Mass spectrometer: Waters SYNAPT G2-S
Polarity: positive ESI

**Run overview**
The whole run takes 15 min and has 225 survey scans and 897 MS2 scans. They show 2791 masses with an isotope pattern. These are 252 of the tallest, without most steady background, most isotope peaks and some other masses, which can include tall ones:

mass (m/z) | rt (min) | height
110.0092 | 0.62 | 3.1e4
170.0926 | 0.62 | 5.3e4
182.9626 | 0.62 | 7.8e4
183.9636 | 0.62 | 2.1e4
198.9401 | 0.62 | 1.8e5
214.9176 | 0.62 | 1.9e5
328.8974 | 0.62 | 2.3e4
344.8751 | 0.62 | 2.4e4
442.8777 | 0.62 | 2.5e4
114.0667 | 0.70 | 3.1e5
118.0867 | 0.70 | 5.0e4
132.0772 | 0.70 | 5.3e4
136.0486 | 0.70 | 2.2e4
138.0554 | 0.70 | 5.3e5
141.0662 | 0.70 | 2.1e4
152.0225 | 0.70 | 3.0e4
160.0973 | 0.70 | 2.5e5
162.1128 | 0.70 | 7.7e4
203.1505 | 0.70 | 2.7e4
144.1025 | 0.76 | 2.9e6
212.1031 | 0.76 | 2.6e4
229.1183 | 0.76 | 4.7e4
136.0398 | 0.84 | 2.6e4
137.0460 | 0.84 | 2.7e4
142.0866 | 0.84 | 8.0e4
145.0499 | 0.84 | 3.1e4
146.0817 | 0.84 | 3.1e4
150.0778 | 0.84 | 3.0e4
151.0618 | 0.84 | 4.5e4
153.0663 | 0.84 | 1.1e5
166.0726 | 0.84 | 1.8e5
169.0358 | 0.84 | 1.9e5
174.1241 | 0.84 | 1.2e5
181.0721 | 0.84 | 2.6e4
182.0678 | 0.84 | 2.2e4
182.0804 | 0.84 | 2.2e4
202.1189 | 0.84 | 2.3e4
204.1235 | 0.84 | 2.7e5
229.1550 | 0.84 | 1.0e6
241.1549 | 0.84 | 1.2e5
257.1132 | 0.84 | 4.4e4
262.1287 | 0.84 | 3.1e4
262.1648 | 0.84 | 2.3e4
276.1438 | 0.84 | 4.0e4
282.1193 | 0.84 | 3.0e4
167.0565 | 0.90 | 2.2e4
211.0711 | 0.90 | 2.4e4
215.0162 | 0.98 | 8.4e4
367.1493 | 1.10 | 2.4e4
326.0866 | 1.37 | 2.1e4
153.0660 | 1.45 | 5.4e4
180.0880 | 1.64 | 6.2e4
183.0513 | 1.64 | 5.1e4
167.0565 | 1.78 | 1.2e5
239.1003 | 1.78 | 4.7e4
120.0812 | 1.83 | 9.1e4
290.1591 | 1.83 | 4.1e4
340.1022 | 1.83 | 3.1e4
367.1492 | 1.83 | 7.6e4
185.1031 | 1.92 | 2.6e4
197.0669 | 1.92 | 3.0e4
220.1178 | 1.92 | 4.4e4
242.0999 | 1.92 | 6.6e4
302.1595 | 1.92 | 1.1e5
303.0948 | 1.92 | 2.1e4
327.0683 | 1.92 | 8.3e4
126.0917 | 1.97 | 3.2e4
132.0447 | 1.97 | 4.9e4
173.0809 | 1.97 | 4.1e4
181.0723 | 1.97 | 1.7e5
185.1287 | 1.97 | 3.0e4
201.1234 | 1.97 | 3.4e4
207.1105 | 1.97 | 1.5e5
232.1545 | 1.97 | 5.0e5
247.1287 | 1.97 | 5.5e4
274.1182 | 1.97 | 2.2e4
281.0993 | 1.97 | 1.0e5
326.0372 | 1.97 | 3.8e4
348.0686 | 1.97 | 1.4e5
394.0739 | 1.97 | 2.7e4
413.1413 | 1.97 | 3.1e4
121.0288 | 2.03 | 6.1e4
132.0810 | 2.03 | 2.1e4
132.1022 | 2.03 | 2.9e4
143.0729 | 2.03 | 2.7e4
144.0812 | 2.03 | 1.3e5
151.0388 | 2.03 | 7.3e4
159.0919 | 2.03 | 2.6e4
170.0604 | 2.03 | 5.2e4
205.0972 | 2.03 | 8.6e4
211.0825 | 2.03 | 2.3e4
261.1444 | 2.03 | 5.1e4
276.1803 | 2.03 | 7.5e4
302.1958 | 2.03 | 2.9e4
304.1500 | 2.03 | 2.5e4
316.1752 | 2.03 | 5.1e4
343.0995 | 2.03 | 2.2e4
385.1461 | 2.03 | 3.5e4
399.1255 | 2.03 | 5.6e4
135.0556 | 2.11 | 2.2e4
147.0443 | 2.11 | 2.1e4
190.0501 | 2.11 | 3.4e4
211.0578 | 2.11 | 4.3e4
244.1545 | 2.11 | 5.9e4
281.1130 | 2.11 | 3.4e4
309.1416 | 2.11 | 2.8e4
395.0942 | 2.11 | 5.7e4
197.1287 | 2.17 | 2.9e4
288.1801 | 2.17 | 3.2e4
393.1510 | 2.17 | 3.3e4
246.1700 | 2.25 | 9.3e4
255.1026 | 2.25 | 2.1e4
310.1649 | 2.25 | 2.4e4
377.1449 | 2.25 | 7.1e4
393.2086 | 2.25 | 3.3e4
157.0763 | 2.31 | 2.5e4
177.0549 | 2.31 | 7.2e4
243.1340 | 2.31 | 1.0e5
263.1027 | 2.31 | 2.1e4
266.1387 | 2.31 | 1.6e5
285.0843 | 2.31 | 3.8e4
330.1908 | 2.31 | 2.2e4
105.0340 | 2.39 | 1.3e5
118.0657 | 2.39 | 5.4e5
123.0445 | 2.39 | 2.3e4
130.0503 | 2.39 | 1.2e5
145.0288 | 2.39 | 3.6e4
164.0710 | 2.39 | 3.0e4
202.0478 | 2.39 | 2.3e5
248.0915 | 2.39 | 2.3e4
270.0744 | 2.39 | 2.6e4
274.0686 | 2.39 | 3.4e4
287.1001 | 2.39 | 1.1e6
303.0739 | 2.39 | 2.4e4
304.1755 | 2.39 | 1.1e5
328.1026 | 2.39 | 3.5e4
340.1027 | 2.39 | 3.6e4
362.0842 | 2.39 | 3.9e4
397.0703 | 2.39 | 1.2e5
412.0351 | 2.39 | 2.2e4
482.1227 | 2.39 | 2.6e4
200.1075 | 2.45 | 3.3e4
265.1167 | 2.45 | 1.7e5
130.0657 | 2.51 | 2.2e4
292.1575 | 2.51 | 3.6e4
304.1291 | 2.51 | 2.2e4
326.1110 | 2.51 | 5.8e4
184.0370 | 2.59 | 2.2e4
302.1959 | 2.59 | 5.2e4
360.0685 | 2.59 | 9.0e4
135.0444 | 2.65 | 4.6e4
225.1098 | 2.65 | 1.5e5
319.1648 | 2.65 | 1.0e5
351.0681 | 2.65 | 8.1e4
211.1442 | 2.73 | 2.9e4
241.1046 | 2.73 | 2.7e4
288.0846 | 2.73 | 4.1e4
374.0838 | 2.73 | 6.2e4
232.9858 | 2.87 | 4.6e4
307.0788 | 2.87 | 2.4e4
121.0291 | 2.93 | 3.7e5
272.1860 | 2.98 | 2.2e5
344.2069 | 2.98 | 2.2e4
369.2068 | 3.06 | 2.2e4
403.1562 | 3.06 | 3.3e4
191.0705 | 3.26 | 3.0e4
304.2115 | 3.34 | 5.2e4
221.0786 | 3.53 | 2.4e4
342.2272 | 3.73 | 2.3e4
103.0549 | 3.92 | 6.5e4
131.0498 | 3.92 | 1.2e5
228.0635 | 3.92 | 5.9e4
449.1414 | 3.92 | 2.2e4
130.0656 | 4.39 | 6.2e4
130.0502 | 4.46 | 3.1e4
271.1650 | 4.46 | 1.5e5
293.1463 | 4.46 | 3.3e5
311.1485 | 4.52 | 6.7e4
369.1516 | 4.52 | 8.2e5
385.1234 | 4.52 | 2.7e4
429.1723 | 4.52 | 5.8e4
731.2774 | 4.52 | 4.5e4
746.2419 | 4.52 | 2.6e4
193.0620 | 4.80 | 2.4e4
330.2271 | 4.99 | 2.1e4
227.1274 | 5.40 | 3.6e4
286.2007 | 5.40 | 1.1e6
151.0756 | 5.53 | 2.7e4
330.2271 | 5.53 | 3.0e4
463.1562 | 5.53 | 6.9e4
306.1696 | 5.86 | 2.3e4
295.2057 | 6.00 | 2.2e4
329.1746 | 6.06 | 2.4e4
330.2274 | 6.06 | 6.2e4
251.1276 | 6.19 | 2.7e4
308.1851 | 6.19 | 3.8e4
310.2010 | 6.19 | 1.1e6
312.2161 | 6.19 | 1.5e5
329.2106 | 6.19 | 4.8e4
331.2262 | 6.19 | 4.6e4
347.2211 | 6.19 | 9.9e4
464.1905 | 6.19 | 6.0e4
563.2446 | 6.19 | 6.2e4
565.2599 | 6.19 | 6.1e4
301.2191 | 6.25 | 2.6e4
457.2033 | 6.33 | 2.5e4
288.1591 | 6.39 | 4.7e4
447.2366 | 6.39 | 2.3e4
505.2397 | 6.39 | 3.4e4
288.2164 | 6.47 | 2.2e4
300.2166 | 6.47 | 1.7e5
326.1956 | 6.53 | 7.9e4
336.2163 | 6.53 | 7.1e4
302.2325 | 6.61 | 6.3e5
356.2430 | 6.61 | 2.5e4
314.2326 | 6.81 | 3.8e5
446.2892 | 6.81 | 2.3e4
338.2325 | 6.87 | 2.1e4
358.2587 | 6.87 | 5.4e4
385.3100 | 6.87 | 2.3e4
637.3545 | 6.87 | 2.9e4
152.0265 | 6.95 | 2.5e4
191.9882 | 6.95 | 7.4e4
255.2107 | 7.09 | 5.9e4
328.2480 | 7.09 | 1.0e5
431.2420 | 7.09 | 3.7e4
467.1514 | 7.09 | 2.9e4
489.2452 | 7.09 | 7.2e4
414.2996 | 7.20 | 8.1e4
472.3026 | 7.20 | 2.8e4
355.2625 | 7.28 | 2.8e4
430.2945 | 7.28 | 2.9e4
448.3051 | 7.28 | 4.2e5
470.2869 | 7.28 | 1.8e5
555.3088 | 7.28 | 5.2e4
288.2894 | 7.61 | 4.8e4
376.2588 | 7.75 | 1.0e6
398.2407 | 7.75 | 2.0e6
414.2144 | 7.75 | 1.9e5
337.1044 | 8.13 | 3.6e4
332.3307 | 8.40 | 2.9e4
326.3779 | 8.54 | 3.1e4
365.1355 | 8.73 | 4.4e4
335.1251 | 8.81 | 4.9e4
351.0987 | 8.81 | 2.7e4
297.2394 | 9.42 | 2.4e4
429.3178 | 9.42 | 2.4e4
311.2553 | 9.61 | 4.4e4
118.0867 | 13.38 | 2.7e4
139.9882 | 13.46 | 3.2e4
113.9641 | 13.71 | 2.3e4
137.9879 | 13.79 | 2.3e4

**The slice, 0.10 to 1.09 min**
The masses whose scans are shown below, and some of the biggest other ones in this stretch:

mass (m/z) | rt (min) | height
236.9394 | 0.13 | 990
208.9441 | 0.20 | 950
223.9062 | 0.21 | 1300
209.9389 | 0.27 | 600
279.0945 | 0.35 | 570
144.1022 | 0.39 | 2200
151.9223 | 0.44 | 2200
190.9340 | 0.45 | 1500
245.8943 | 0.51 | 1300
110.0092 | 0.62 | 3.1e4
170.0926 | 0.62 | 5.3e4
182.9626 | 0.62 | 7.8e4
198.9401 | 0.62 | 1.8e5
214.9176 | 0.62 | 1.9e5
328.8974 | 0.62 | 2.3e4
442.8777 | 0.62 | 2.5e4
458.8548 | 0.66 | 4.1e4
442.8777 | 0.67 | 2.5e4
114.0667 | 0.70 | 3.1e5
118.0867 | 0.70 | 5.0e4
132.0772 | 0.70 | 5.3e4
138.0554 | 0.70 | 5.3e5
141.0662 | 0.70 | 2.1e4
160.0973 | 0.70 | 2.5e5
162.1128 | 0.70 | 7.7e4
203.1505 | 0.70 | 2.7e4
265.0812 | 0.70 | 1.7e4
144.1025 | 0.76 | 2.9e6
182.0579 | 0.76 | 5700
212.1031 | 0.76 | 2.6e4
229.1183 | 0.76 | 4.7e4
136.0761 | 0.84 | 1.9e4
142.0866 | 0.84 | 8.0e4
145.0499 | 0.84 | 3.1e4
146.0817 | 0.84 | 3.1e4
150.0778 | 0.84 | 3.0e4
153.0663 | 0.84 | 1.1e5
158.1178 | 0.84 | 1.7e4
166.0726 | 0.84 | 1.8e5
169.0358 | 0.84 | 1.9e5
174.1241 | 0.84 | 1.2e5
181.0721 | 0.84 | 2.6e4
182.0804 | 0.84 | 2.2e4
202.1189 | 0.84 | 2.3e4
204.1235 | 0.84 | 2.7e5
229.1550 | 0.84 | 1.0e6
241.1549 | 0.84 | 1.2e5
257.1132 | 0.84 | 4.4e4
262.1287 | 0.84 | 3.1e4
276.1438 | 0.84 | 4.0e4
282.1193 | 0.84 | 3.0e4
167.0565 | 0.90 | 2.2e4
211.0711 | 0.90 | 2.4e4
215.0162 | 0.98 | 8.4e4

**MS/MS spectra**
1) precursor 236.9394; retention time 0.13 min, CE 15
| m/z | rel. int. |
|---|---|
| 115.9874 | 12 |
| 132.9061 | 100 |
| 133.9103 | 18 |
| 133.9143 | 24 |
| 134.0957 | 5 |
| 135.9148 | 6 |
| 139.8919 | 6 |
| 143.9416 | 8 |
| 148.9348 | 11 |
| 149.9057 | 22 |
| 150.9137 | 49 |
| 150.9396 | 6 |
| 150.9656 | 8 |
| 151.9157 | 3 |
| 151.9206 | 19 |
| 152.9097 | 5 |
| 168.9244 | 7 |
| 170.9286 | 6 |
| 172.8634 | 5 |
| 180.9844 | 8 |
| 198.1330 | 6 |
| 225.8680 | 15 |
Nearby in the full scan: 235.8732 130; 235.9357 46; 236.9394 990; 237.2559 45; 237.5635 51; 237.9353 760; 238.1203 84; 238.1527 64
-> Reads as inorganic or metal-containing ion. A better scan would help confirm this.

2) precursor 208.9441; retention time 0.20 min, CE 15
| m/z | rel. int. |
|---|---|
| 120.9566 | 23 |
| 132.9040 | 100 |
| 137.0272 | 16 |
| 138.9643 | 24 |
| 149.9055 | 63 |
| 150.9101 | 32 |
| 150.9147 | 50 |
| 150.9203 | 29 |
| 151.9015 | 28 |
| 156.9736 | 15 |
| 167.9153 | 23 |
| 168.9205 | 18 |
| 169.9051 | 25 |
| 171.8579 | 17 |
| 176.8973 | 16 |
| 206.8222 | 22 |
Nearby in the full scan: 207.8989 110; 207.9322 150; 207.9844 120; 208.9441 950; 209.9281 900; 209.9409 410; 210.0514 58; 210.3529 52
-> Reads as inorganic or metal-containing ion.

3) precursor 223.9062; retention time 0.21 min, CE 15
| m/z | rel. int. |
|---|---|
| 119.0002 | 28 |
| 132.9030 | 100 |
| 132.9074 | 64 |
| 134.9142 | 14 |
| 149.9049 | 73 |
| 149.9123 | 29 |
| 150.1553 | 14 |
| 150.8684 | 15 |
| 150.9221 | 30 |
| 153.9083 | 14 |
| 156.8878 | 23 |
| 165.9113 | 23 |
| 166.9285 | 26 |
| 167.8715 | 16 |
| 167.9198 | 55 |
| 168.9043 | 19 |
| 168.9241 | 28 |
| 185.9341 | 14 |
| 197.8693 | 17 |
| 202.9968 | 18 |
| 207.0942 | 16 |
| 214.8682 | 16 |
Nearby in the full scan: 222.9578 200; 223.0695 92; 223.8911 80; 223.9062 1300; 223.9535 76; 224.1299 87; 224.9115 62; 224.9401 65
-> Reads as inorganic or metal-containing ion. A better scan would help confirm this.

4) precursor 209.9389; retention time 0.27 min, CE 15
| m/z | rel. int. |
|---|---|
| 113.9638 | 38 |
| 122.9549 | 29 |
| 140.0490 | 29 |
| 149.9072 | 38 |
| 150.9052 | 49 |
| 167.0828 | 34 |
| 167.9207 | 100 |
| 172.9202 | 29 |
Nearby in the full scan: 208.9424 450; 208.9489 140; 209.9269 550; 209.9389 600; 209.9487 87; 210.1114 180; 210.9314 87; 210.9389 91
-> Reads as inorganic or metal-containing ion. A better scan would help confirm this. The spectrum may be mixed.

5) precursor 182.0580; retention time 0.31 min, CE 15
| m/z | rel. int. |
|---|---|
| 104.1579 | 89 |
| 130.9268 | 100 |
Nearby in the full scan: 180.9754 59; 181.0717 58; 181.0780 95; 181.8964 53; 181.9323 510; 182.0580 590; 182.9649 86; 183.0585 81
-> Tentative composition C7H13KNO2+. Another ion of the same compound would help confirm this. Much of the strong signal is not assigned to this ion. The spectrum may be mixed.

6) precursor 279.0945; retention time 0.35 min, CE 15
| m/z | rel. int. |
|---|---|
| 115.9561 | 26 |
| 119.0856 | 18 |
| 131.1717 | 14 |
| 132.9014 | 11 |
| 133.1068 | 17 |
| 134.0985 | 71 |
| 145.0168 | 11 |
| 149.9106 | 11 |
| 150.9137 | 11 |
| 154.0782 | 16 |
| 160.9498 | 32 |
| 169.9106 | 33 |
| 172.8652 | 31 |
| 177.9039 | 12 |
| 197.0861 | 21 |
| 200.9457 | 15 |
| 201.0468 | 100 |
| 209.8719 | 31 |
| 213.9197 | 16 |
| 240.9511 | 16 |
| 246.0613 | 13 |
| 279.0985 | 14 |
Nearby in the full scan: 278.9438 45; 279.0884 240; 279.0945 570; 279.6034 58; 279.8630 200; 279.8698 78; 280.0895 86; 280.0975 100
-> Tentatively Triphenylphosphine oxide, O=P(c1ccccc1)(c1ccccc1)c1ccccc1 (C18H15OP, [M+H]+). Much of the strong signal is not assigned to this ion. The spectrum may be mixed.

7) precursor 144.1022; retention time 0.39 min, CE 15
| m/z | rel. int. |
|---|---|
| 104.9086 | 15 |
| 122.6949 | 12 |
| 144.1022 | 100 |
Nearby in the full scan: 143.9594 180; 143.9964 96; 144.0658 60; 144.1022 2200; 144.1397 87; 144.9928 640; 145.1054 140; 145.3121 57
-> Tentative composition C7H14NO2+. A better scan would help confirm this.

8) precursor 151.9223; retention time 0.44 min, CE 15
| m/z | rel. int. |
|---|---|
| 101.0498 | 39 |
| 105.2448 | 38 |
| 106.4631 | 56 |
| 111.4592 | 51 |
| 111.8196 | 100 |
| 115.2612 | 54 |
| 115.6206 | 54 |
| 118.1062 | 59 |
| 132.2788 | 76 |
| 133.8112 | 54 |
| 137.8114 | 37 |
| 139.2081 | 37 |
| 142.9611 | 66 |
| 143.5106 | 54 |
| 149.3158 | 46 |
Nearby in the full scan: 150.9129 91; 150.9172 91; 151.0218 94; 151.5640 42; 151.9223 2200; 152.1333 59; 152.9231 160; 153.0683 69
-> Reads as inorganic or metal-containing ion. A better scan would help confirm this.

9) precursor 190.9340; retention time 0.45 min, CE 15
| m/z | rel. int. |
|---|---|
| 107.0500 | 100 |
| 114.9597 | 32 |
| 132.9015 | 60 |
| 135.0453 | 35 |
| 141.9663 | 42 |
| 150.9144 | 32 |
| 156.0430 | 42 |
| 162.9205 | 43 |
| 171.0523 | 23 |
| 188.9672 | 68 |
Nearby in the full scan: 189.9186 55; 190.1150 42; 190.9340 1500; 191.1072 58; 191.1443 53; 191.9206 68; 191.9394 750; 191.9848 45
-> Reads as inorganic or metal-containing ion. A better scan would help confirm this.

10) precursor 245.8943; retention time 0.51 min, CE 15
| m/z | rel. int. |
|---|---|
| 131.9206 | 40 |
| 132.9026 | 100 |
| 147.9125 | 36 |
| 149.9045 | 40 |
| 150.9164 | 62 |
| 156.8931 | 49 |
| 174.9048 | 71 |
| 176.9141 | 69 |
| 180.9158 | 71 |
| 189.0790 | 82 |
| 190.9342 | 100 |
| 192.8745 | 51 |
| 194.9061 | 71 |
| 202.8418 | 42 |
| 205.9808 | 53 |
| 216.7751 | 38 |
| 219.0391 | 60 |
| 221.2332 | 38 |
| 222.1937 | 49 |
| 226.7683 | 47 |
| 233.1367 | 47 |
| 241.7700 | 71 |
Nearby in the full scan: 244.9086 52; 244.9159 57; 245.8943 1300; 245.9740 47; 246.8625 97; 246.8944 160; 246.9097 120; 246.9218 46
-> Reads as inorganic or metal-containing ion. A better scan would help confirm this.

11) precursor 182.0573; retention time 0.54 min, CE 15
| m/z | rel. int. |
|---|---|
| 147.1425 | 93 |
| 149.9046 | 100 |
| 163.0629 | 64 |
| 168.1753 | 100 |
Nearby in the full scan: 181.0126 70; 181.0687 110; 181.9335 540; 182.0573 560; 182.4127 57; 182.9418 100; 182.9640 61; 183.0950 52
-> Tentative composition C5H13NO4P+. Much of the strong signal is not assigned to this ion. The spectrum may be mixed.

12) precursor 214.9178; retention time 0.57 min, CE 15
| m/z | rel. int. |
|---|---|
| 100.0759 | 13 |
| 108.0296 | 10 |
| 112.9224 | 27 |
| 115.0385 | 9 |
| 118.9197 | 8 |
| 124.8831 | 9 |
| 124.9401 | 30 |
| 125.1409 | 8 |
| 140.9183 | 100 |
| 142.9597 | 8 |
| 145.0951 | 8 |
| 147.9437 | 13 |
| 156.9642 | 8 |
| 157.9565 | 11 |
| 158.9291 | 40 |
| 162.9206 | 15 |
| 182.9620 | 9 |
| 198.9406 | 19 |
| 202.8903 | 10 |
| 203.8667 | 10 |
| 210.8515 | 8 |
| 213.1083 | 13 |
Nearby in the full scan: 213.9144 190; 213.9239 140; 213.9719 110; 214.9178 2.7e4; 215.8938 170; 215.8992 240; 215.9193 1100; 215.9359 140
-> Reads as inorganic or metal-containing ion. A better scan would help confirm this.

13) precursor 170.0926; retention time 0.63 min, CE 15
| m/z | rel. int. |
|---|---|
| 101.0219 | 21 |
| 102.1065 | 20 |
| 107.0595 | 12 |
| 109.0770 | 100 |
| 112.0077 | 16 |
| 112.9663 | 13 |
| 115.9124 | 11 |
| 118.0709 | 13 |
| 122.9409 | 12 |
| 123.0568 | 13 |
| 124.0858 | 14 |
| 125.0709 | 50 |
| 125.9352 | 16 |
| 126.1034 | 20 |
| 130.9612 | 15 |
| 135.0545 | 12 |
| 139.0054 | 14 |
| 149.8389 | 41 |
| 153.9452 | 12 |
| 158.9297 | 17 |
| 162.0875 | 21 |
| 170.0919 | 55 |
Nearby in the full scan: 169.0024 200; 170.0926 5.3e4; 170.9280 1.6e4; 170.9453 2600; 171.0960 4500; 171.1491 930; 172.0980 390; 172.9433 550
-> Ion C7H12N3O2+, likely [M+H]+ of C7H11N3O2; structure open.

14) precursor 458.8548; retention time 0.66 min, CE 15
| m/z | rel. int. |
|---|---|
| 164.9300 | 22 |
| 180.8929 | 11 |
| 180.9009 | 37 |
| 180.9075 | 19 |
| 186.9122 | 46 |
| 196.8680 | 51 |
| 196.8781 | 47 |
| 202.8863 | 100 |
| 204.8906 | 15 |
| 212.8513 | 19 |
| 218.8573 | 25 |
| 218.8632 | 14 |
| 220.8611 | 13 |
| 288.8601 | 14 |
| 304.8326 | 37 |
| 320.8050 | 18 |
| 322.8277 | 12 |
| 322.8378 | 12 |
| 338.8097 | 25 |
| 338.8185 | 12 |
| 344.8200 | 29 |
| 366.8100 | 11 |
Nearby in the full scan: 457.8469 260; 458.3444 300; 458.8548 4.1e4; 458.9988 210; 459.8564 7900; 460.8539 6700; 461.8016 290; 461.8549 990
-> Reads as inorganic or metal-containing ion. A better scan would help confirm this.

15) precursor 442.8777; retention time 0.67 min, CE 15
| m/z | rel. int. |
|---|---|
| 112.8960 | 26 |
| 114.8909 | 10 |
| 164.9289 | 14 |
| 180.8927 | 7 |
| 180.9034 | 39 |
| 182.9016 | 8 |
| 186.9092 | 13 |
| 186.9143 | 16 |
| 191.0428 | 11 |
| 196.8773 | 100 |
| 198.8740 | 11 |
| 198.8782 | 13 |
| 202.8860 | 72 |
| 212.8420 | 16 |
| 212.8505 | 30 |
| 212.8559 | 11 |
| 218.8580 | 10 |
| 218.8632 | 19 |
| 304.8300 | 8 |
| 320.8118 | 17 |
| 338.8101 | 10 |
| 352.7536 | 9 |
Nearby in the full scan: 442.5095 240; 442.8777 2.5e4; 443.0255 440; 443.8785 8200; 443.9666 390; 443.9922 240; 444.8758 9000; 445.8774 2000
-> Reads as inorganic or metal-containing ion. A better scan would help confirm this.

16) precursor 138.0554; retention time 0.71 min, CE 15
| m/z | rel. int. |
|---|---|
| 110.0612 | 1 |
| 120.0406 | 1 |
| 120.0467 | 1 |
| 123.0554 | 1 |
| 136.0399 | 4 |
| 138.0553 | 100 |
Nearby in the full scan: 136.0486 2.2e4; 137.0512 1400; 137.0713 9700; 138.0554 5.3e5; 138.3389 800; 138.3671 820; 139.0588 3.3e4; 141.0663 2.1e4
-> Ion formula C7H8NO2+; adduct and structure open.

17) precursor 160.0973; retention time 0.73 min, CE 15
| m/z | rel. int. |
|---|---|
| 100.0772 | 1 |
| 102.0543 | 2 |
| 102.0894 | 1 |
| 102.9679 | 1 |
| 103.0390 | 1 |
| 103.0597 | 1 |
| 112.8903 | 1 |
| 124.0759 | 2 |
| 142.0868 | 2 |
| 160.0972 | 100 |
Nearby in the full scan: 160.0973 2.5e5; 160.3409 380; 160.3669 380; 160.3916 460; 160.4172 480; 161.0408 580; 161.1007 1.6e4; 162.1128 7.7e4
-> Ion formula C7H14NO3+; adduct and structure open.
Annotated peaks:
m/z 100.0772 C5H10NO+ (loss of C2H4O2)
m/z 102.0543 C4H8NO2+ (loss of C3H6O)
m/z 103.0390 C4H7O3+ (loss of C3H7N)
m/z 124.0759 C7H10NO+ (loss of 2 H2O)
m/z 142.0868 C7H12NO2+ (loss of H2O)
m/z 160.0972 C7H14NO3+ (precursor)
Chance of each structure for C7H13NO3 [M+H]+:
3,4-dihydroxy-3,5-dimethylpiperidin-2-one, CC1CNC(=O)C(C)(O)C1O (0.13)
N-(2-hydroxypropyl)-3-oxobutanamide, CC(=O)CC(=O)NCC(C)O (0.04)
2alpha,3beta,4alpha-Trihydroxynortropane, OC1C2CCC(N2)C(O)C1O (0.03)
none of these (0.80)

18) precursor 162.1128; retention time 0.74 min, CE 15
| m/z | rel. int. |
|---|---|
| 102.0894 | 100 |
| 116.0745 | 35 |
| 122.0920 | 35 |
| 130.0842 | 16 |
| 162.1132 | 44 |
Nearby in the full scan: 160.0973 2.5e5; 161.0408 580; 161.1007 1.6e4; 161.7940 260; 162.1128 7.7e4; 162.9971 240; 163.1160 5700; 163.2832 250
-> Ion formula C7H16NO3+; adduct and structure open. Much of the strong signal is not assigned to this ion.

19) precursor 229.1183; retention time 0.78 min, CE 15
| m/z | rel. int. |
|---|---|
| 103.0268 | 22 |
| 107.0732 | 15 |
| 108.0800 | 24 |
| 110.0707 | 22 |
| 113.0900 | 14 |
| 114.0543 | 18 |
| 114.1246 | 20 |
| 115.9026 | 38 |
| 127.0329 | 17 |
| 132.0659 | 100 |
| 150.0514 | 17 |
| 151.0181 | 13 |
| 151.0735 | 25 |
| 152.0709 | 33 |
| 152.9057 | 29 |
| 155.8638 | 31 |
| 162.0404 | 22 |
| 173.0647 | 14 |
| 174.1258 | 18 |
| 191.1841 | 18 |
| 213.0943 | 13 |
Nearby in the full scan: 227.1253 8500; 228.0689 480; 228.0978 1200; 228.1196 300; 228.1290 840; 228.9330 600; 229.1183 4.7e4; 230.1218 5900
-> Tentative composition C10H17N2O4+. A better scan would help confirm this. Much of the strong signal is not assigned to this ion.

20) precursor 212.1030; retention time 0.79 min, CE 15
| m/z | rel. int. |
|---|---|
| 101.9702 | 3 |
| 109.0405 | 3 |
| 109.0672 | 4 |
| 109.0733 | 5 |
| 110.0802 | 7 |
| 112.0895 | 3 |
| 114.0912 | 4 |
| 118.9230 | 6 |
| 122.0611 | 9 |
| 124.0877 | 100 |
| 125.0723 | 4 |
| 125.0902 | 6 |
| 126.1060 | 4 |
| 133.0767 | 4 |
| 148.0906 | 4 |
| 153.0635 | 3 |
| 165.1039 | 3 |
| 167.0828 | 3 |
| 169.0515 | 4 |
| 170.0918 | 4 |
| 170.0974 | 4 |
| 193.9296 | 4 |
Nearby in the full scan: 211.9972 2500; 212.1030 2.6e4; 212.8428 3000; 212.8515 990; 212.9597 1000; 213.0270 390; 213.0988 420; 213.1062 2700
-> Ion C9H14N3O3+, likely [M+H]+ of C9H13N3O3; structure open. Class: Carboxylic acids and derivatives.
Annotated peaks:
m/z 114.0912 C6H12NO+ (loss of C3H2N2O2)
m/z 122.0611 C7H8NO+ (loss of C2H6N2O2)
m/z 124.0877 C6H10N3+ (loss of C3H4O3)
m/z 125.0723 C6H9N2O+ (loss of C3H5NO2)
m/z 133.0767 C8H9N2+ (loss of CH5NO3)
m/z 170.0918 C7H12N3O2+ (loss of C2H2O)
Chance of each structure for C9H13N3O3 [M+H]+:
N-Acetyl-1-methyl-histidine, CC(=O)NC(Cc1cn(C)cn1)C(=O)O (0.31)
none of these (0.69)

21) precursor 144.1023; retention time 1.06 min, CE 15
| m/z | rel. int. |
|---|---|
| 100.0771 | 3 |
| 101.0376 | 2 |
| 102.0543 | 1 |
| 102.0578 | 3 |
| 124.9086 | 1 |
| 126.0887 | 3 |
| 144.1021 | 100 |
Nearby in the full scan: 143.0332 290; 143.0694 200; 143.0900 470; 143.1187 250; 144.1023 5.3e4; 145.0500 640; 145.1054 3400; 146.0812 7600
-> Tentative composition C7H14NO2+.

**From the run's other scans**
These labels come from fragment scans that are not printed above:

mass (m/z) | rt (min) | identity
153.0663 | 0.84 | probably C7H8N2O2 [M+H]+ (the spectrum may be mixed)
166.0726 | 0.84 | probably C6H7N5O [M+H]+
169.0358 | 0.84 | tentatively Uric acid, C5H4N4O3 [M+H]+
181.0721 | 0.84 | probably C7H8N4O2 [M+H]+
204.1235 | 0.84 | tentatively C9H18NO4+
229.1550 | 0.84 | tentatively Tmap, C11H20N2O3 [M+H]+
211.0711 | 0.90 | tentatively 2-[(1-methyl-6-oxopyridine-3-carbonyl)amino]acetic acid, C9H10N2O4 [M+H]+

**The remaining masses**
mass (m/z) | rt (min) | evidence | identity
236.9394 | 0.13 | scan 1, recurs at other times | probably an inorganic or metal-containing ion (perhaps background, or a peak's tail)
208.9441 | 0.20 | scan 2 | probably an inorganic or metal-containing ion
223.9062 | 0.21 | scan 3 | probably an inorganic or metal-containing ion
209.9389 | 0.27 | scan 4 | probably an inorganic or metal-containing ion
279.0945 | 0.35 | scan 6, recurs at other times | tentatively Triphenylphosphine oxide, C18H15OP [M+H]+ (the spectrum may be mixed), usually a lab contaminant (perhaps background, or a peak's tail)
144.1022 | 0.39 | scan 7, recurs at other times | tentatively C7H14NO2+ (perhaps background, or a peak's tail)
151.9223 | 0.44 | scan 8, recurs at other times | probably an inorganic or metal-containing ion (perhaps background, or a peak's tail)
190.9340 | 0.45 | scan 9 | probably an inorganic or metal-containing ion
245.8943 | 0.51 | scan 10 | probably an inorganic or metal-containing ion
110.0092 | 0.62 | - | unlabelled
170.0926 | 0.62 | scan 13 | probably C7H11N3O2 [M+H]+
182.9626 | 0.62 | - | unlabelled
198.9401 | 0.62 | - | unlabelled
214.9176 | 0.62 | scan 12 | probably an inorganic or metal-containing ion
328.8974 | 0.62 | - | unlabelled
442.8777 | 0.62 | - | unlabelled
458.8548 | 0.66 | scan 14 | probably an inorganic or metal-containing ion
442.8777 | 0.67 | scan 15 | probably an inorganic or metal-containing ion
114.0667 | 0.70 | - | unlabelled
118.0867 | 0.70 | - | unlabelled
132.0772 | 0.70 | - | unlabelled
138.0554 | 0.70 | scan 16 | probably C7H8NO2+
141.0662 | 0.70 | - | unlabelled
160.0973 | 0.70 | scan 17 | C7H14NO3+
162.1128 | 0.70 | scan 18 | probably C7H16NO3+ (the spectrum may be mixed)
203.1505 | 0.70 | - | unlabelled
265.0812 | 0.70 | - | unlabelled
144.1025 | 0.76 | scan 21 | tentatively C7H14NO2+
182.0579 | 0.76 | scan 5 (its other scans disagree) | tentatively C7H13KNO2+ (the spectrum may be mixed)
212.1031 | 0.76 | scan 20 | probably C9H13N3O3 [M+H]+
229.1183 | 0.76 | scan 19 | tentatively C10H17N2O4+ (the spectrum may be mixed)
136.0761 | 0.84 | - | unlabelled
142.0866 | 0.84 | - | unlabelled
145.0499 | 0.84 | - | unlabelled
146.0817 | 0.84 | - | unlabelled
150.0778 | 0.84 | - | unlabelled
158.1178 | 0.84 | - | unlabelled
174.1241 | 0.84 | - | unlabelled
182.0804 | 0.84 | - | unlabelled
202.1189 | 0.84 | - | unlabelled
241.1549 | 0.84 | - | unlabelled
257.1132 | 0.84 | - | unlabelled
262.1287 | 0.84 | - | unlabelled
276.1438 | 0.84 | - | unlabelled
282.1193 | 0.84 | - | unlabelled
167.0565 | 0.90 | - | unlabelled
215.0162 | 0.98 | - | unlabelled